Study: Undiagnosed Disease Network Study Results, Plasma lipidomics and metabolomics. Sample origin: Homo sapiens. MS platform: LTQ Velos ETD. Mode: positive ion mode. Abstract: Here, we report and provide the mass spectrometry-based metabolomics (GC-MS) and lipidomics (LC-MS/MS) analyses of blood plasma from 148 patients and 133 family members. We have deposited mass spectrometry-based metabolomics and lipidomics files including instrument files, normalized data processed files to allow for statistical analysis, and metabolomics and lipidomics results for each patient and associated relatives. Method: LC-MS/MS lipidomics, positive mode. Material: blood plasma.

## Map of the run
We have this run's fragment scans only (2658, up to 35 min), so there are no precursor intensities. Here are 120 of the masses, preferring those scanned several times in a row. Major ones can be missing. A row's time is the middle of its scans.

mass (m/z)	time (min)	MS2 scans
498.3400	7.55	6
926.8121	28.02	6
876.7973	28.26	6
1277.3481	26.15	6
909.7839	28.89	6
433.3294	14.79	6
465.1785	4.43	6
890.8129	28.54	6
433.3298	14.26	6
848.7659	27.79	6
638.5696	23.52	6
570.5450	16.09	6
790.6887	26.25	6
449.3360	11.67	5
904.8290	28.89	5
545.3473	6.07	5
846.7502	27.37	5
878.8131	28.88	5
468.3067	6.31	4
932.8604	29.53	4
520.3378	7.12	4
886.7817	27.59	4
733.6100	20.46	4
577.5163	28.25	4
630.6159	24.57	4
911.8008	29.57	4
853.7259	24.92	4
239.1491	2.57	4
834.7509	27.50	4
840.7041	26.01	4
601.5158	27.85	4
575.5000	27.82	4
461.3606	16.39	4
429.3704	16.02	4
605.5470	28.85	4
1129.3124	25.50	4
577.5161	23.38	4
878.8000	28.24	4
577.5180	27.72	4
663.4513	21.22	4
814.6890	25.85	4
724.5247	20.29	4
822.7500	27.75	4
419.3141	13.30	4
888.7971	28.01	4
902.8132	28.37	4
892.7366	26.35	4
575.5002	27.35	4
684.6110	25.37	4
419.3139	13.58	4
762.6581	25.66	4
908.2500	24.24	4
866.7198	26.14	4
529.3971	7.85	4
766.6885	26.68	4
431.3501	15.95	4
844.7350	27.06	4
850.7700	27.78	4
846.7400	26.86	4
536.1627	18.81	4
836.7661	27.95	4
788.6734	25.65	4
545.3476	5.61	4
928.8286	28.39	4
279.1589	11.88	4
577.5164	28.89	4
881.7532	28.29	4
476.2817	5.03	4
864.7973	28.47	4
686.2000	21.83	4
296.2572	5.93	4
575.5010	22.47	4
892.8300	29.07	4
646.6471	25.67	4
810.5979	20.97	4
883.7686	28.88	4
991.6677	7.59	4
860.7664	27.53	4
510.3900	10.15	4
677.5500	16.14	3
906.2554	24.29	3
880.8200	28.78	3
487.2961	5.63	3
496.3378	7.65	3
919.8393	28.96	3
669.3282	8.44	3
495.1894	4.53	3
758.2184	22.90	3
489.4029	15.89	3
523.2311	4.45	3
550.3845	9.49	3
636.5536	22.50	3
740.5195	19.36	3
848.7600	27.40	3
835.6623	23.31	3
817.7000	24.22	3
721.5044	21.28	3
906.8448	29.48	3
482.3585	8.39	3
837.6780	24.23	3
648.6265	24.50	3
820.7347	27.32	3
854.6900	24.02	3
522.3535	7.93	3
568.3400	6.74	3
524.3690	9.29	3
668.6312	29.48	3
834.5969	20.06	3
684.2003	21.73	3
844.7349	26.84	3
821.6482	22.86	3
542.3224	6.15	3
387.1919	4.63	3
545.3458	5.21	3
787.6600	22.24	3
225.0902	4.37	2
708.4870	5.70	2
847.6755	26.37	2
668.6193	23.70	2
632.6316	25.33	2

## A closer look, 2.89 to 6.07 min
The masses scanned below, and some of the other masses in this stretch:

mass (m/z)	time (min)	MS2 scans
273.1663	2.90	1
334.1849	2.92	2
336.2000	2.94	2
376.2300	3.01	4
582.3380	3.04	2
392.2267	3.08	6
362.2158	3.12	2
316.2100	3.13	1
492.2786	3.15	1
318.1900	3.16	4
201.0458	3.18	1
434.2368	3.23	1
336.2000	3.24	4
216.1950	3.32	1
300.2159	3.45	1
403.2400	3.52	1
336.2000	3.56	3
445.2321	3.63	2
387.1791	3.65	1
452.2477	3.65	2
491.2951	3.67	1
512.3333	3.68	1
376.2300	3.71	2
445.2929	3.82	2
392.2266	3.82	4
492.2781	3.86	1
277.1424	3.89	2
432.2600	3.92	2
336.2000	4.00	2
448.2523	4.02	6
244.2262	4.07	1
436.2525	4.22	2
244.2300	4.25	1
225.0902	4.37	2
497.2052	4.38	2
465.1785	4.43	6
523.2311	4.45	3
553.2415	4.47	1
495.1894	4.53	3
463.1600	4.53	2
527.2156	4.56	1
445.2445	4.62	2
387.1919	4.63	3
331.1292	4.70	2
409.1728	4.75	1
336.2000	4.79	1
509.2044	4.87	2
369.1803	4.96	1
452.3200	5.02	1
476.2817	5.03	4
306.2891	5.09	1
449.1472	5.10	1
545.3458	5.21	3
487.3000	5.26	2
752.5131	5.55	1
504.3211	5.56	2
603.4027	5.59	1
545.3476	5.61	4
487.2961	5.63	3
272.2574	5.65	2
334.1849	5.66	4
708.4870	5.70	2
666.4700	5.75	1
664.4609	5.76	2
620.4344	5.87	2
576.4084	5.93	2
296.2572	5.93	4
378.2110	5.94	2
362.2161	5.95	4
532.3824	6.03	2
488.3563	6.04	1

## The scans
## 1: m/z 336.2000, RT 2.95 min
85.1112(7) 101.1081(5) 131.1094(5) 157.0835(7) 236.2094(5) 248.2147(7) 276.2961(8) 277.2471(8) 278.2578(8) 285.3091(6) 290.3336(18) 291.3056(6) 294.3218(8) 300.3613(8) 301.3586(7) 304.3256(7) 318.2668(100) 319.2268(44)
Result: Best ion formula, uncertain: C15H30NO7+. This ion alone may not settle the call. Some main peaks are unassigned, so the spectrum may be mixed.

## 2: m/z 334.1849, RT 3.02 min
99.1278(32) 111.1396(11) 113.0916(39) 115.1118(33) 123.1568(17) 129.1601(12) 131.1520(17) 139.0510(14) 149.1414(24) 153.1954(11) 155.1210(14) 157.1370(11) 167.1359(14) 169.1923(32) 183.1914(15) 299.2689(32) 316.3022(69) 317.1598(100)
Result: The ion is C15H28NO7+. This scan alone may not settle the call. Some main peaks are unassigned, so the spectrum may be mixed.

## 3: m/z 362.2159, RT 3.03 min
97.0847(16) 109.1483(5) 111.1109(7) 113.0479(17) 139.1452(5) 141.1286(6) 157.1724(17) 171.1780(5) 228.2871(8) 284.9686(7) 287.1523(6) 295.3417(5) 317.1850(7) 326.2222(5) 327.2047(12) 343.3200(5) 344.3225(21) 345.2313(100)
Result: The ion is C17H32NO7+. This scan alone may not settle the call. Some main peaks are unassigned, so the spectrum may be mixed.

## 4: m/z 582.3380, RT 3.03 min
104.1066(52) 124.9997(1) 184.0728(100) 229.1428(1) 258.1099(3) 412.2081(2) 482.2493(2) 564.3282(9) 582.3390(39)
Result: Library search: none. Candidate ion formulas, none certain: C27H53NO10P+ 0.50; C32H49NNaO7+ 0.44. Fragments with one fitting formula: 104.1066 C5H14NO+. Commonly read as 104.1066 (choline), though other structures fit.

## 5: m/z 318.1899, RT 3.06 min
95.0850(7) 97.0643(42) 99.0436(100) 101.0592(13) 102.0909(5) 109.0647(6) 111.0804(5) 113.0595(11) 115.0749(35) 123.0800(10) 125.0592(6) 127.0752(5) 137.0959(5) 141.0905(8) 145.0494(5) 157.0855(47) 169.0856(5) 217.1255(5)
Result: Ion C15H28NO6+, likely [M+NH4]+ of C15H24O6; structure open.
Peak assignments:
  95.0850 C7H11+
  97.0643 C6H9O+
  99.0436 C5H7O2+
  101.0592 C5H9O2+
  109.0647 C7H9O+
  111.0804 C7H11O+
  113.0595 C6H9O2+
  115.0749 C6H11O2+
  123.0800 C8H11O+ (C7H17NO5 lost)
  125.0592 C7H9O2+ (C8H19NO4 lost)
  127.0752 C7H11O2+ (C8H17NO4 lost)
  137.0959 C9H13O+ (C6H15NO5 lost)
  141.0905 C8H13O2+ (C7H15NO4 lost)
  145.0494 C6H9O4+ (C9H19NO2 lost)
  157.0855 C8H13O3+ (C7H15NO3 lost)
  169.0856 C9H13O3+ (C6H15NO3 lost)
Possible structures for C15H24O6 [M+NH4]+ (probability):
  CC=COC1C(C2COC(C)(C)O2)OC2OC(C)(C)OC21 (11%)
  other (89%)

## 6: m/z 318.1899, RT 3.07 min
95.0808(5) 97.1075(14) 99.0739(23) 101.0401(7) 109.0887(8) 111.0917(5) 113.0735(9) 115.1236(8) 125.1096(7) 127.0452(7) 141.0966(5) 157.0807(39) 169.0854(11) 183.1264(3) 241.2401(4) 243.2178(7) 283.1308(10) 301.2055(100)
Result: The ion is C15H28NO6+. This scan alone may not settle the call. Some main peaks are unassigned, so the spectrum may be mixed.

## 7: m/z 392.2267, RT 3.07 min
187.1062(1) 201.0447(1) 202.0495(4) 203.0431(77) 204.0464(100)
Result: Best ion formula, uncertain: C19H30N5O4+. This scan alone may not settle the call.

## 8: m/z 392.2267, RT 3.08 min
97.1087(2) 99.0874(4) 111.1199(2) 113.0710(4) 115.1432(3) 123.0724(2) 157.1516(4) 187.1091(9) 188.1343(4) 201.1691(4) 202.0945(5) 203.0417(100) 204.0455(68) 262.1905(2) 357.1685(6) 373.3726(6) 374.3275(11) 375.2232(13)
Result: Best ion formula, uncertain: C19H30N5O4+. This scan alone may not settle the call.

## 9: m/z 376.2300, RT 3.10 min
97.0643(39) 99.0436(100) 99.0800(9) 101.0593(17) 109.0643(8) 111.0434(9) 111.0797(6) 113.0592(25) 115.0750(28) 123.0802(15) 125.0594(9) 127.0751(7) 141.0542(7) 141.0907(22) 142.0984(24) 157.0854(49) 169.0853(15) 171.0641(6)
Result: Best ion formula, uncertain: C18H34NO7+. This scan alone may not settle the call.
Peak assignments:
  97.0643 C6H9O+
  99.0436 C5H7O2+
  99.0800 C6H11O+
  101.0593 C5H9O2+
  109.0643 C7H9O+
  111.0434 C6H7O2+
  111.0797 C7H11O+
  113.0592 C6H9O2+
  115.0750 C6H11O2+
  123.0802 C8H11O+
  125.0594 C7H9O2+
  127.0751 C7H11O2+
  141.0542 C7H9O3+
  141.0907 C8H13O2+
  157.0854 C8H13O3+
  169.0853 C9H13O3+
  171.0641 C8H11O4+

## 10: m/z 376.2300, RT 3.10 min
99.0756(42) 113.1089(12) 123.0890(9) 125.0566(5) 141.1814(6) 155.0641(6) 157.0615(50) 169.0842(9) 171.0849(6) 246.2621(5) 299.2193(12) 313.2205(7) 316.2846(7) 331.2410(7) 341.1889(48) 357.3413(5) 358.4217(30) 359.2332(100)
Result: Best ion formula, uncertain: C18H34NO7+. This scan alone may not settle the call.

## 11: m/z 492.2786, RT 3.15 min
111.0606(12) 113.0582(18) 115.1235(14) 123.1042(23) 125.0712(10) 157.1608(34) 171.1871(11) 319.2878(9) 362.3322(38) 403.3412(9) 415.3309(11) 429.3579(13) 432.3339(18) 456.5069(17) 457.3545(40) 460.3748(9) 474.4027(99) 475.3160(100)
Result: The ion is C23H42NO10+. This scan alone may not settle the call. Some main peaks are unassigned, so the spectrum may be mixed.

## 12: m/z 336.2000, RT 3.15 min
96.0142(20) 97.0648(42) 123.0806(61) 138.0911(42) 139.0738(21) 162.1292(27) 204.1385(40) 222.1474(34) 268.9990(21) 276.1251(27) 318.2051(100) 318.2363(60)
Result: Best ion formula, uncertain: C15H30NO7+. This ion alone may not settle the call.

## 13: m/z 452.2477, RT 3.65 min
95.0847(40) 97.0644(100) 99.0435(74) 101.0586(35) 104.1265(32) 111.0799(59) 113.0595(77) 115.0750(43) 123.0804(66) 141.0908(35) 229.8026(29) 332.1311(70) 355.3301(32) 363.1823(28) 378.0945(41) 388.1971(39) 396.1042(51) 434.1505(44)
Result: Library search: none. Formula: undetermined. Fragments with one fitting formula: 141.0908 C8H13O2+, 123.0804 C8H11O+, 115.0750 C6H11O2+, 113.0595 C6H9O2+, 111.0799 C7H11O+, 99.0435 C5H7O2+, 97.0644 C6H9O+, 95.0847 C7H11+.

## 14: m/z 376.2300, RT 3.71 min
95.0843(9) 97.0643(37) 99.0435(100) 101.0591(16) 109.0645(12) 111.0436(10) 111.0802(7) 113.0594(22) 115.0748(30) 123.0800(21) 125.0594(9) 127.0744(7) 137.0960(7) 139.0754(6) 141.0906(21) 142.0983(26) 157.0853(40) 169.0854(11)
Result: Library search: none. Candidate ion formulas, none certain: C16H35NNaO7+ 0.70; C18H34NO7+ 0.24. If right, neutral C16H35NO7, [M+Na]+. Assuming C16H35NNaO7+: fragment formulas: 169.0854 C9H13O3+, 157.0853 C8H13O3+, 141.0906 C8H13O2+, 139.0754 C8H11O2+, 137.0960 C9H13O+, 127.0744 C7H11O2+, 125.0594 C7H9O2+, 123.0800 C8H11O+, 115.0748 C6H11O2+, 113.0594 C6H9O2+, 111.0802 C7H11O+, 111.0436 C6H7O2+, 109.0645 C7H9O+, 101.0591 C5H9O2+, 99.0435 C5H7O2+, 97.0643 C6H9O+, 95.0843 C7H11+.

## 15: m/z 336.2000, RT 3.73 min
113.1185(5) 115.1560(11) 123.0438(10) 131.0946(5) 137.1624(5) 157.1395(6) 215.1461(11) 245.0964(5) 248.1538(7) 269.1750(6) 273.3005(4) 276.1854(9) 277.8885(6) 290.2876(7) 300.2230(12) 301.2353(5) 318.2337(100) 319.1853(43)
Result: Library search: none. Formula: undetermined. Mass differences fit HCl to 300.2230. Fragments with one fitting formula: 123.0438 C7H7O2+.

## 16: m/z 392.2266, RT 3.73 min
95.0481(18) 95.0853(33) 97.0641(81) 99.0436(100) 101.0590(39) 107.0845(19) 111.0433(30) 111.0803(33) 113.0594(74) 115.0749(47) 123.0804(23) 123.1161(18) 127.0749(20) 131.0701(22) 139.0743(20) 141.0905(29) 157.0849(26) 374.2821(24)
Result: Best ion formula, uncertain: C18H34NO8+.
Peak assignments:
  95.0481 C6H7O+
  95.0853 C7H11+
  97.0641 C6H9O+
  99.0436 C5H7O2+
  101.0590 C5H9O2+
  107.0845 C8H11+
  111.0433 C6H7O2+
  111.0803 C7H11O+
  113.0594 C6H9O2+
  115.0749 C6H11O2+
  123.0804 C8H11O+
  123.1161 C9H15+
  127.0749 C7H11O2+
  131.0701 C6H11O3+
  139.0743 C8H11O2+
  141.0905 C8H13O2+
  157.0849 C8H13O3+

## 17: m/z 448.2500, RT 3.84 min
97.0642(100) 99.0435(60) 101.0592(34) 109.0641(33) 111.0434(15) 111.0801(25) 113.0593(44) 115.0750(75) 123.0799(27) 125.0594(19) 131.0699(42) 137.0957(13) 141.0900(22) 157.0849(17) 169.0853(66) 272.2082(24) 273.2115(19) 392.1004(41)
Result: Best ion formula, uncertain: C21H38NO9+.
Peak assignments:
  97.0642 C6H9O+
  99.0435 C5H7O2+
  101.0592 C5H9O2+
  109.0641 C7H9O+
  111.0434 C6H7O2+
  111.0801 C7H11O+
  113.0593 C6H9O2+
  115.0750 C6H11O2+
  123.0799 C8H11O+
  125.0594 C7H9O2+
  131.0699 C6H11O3+
  137.0957 C9H13O+
  141.0900 C8H13O2+
  157.0849 C8H13O3+
  169.0853 C9H13O3+

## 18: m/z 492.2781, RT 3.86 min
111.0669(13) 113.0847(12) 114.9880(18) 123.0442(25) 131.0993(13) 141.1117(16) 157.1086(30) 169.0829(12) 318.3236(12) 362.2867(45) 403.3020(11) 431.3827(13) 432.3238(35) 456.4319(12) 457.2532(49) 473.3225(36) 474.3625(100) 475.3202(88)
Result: The ion is C23H42NO10+. This scan alone may not settle the call.

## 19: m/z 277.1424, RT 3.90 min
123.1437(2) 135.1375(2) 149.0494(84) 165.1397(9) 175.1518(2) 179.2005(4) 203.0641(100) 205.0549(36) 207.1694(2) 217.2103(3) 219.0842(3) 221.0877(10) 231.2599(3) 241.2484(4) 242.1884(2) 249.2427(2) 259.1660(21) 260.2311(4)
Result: The ion is C16H21O4+. This scan alone may not settle the call. Some main peaks are unassigned, so the spectrum may be mixed.

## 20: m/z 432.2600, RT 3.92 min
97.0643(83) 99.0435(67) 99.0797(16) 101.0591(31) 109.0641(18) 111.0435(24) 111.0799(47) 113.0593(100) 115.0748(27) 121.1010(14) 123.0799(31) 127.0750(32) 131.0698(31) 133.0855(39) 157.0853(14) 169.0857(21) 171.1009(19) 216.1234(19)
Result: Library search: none. Formula: undetermined. Fragments with one fitting formula: 171.1009 C9H15O3+, 169.0857 C9H13O3+, 157.0853 C8H13O3+, 133.0855 C6H13O3+, 131.0698 C6H11O3+, 127.0750 C7H11O2+, 123.0799 C8H11O+, 121.1010 C9H13+, 115.0748 C6H11O2+, 113.0593 C6H9O2+, 111.0799 C7H11O+, 111.0435 C6H7O2+, 109.0641 C7H9O+, 101.0591 C5H9O2+, 99.0435 C5H7O2+, 97.0643 C6H9O+. Commonly read as 133.0855 (polyethylene glycol unit), though other structures fit.

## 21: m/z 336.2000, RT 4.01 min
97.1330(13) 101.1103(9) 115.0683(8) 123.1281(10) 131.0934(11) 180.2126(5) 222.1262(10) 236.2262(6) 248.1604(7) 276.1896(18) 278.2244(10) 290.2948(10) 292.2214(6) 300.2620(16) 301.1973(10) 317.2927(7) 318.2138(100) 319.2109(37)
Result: Best ion formula, uncertain: C15H30NO7+. This ion alone may not settle the call.

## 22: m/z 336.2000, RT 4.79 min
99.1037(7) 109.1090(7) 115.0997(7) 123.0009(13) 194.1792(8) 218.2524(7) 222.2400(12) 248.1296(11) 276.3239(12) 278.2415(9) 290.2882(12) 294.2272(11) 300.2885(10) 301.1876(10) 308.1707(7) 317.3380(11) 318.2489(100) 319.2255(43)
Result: Best ion formula, uncertain: C15H30NO7+. This ion alone may not settle the call.

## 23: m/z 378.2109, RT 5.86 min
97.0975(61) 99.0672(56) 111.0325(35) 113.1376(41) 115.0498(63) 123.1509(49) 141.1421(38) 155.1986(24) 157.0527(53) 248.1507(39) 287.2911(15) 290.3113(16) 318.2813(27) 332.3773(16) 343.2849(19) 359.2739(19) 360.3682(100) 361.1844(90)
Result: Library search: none. Formula: undetermined. Mass differences fit NH3 to 361.1844. Fragments with one fitting formula: 115.0498 C4H7N2O2+.

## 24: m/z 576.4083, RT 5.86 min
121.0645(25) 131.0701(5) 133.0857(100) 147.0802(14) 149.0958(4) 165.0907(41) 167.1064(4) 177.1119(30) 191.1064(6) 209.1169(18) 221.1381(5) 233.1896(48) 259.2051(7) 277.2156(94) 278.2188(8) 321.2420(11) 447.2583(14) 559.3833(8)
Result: [M+NH4]+ of C30H54O9; best candidate, uncertain: Anapoe-X-114, CC(C)(C)CC(C)(C)c1ccc(OCCOCCOCCOCCOCCOCCOCCOCCO)cc1. Class: Benzene and substituted derivatives.
Peak assignments:
  121.0645 C8H9O+
  131.0701 C6H11O3+
  133.0857 C6H13O3+
  147.0802 C10H11O+
  149.0958 C10H13O+
  165.0907 C10H13O2+
  167.1064 C10H15O2+
  177.1119 C8H17O4+
  191.1064 C12H15O2+
  209.1169 C12H17O3+
  221.1381 C10H21O5+
  233.1896 C16H25O+
  259.2051 C18H27O+
  277.2156 C18H29O2+
  447.2583 C22H39O9+ (C8H19N lost)
  559.3833 C30H55O9+ (NH3 lost)
Possible structures for C30H54O9 [M+NH4]+ (probability):
  Anapoe-X-114, CC(C)(C)CC(C)(C)c1ccc(OCCOCCOCCOCCOCCOCCOCCOCCO)cc1 (61%)
  other (39%)

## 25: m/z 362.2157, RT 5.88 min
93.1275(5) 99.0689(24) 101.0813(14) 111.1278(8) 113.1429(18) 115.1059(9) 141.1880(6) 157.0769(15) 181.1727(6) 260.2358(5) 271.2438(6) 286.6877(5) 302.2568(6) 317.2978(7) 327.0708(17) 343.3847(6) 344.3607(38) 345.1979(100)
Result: The ion is C17H32NO7+. This scan alone may not settle the call. Some main peaks are unassigned, so the spectrum may be mixed.

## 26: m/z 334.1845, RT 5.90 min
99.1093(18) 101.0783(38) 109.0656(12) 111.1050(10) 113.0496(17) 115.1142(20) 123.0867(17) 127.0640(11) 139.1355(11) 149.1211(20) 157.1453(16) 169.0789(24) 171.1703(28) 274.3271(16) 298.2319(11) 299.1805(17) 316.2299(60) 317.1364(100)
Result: The ion is C15H28NO7+. This scan alone may not settle the call. Some main peaks are unassigned, so the spectrum may be mixed.

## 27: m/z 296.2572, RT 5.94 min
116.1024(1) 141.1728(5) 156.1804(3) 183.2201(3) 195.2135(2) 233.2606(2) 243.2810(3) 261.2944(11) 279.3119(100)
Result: Best ion formula, uncertain: C18H34NO2+. Some main peaks are unassigned, so the spectrum may be mixed.

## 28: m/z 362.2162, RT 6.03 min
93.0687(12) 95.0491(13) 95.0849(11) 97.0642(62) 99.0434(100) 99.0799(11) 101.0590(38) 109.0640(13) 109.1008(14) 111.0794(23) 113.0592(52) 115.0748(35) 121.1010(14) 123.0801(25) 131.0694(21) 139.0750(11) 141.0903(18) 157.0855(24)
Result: Ion C17H32NO7+, likely [M+NH4]+ of C17H28O7; structure open.
Peak assignments:
  93.0687 C7H9+
  95.0491 C6H7O+
  95.0849 C7H11+
  97.0642 C6H9O+
  99.0434 C5H7O2+
  99.0799 C6H11O+
  101.0590 C5H9O2+
  109.0640 C7H9O+
  109.1008 C8H13+
  111.0794 C7H11O+
  113.0592 C6H9O2+
  115.0748 C6H11O2+
  121.1010 C9H13+
  123.0801 C8H11O+
  131.0694 C6H11O3+
  139.0750 C8H11O2+
  141.0903 C8H13O2+
  157.0855 C8H13O3+

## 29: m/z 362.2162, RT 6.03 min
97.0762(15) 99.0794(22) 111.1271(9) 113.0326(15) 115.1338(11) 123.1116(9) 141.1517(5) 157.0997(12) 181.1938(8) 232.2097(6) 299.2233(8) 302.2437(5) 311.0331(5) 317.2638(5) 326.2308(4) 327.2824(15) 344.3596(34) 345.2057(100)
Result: The ion is C17H32NO7+. This scan alone may not settle the call. Some main peaks are unassigned, so the spectrum may be mixed.

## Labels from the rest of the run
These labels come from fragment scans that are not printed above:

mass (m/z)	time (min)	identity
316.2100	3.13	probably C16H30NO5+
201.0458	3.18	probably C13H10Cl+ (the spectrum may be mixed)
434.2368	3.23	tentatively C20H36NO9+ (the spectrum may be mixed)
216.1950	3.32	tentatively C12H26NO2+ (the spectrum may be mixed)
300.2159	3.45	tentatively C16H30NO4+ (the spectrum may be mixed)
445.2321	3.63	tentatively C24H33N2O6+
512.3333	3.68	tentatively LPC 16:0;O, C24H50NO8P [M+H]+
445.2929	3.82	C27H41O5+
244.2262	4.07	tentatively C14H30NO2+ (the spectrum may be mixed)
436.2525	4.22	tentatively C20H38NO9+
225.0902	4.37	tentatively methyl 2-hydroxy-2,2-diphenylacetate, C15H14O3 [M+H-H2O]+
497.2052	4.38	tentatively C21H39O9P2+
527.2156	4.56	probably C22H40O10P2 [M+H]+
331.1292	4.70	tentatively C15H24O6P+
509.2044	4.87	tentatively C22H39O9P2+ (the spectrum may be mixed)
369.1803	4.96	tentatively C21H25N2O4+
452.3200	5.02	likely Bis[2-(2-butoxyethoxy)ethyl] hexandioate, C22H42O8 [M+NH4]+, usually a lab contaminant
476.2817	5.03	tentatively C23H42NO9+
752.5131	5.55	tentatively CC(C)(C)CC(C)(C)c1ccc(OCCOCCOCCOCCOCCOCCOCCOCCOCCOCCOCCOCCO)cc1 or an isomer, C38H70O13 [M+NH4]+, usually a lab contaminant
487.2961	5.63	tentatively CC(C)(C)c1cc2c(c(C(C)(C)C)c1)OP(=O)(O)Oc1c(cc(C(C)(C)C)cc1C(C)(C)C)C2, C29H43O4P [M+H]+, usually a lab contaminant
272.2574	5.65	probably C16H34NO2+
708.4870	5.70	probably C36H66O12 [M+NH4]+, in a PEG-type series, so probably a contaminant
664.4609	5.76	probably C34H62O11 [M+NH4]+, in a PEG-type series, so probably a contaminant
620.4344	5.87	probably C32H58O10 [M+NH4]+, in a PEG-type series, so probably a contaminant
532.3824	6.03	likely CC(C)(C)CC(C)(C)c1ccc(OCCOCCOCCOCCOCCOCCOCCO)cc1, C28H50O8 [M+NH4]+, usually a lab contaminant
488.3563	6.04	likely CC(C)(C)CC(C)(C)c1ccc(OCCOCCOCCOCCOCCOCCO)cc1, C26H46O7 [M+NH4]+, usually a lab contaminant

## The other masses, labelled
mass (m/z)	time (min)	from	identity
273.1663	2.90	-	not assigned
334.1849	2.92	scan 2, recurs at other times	probably C15H28NO7+ (the spectrum may be mixed) (perhaps background, or a peak's tail)
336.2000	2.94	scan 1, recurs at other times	tentatively C15H30NO7+ (the spectrum may be mixed) (perhaps background, or a peak's tail)
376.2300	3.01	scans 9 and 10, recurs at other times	tentatively C18H34NO7+ (perhaps background, or a peak's tail)
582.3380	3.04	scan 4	not assigned
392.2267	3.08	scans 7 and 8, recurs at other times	tentatively C19H30N5O4+ (perhaps background, or a peak's tail)
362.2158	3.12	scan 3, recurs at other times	probably C17H32NO7+ (the spectrum may be mixed) (perhaps background, or a peak's tail)
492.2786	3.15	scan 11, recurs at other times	probably C23H42NO10+ (the spectrum may be mixed) (perhaps background, or a peak's tail)
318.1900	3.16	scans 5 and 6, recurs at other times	probably C15H24O6 [M+NH4]+ (perhaps background, or a peak's tail)
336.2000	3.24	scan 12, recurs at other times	tentatively C15H30NO7+ (perhaps background, or a peak's tail)
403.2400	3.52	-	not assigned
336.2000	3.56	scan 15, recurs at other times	not assigned (perhaps background, or a peak's tail)
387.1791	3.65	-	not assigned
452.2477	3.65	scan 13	not assigned
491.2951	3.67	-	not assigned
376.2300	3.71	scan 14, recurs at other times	not assigned (perhaps background, or a peak's tail)
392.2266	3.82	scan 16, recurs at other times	tentatively C18H34NO8+ (perhaps background, or a peak's tail)
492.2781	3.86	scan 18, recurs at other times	probably C23H42NO10+ (perhaps background, or a peak's tail)
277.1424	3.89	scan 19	probably C16H21O4+ (the spectrum may be mixed)
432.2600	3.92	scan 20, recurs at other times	not assigned (perhaps background, or a peak's tail)
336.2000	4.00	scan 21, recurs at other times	tentatively C15H30NO7+ (perhaps background, or a peak's tail)
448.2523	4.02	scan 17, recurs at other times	tentatively C21H38NO9+ (perhaps background, or a peak's tail)
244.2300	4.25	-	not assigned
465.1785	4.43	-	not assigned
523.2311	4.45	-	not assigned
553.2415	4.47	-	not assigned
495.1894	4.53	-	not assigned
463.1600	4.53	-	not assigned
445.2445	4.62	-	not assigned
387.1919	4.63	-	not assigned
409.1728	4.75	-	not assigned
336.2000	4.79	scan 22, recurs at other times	tentatively C15H30NO7+ (perhaps background, or a peak's tail)
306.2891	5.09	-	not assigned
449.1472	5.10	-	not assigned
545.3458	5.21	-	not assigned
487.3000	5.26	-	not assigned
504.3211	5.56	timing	probably [M+NH4]+ of the molecule that gives 487.2961 (C29H43O4P), usually a lab contaminant
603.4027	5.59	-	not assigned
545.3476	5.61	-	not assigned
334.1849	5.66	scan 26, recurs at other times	probably C15H28NO7+ (the spectrum may be mixed) (perhaps background, or a peak's tail)
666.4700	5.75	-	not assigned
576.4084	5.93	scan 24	tentatively Anapoe-X-114, C30H54O9 [M+NH4]+, usually a lab contaminant
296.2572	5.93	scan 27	tentatively C18H34NO2+ (the spectrum may be mixed)
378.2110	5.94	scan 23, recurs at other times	not assigned (perhaps background, or a peak's tail)
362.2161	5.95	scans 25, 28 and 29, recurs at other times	probably C17H28O7 [M+NH4]+ (perhaps background, or a peak's tail)

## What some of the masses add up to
- At 5.63 min, 2 masses probably come from one molecule, tentatively CC(C)(C)c1cc2c(c(C(C)(C)C)c1)OP(=O)(O)Oc1c(cc(C(C)(C)C)cc1C(C)(C)C)C2 (C29H43O4P), usually a lab contaminant: 487.2961 [M+H]+ and 504.3211 [M+NH4]+.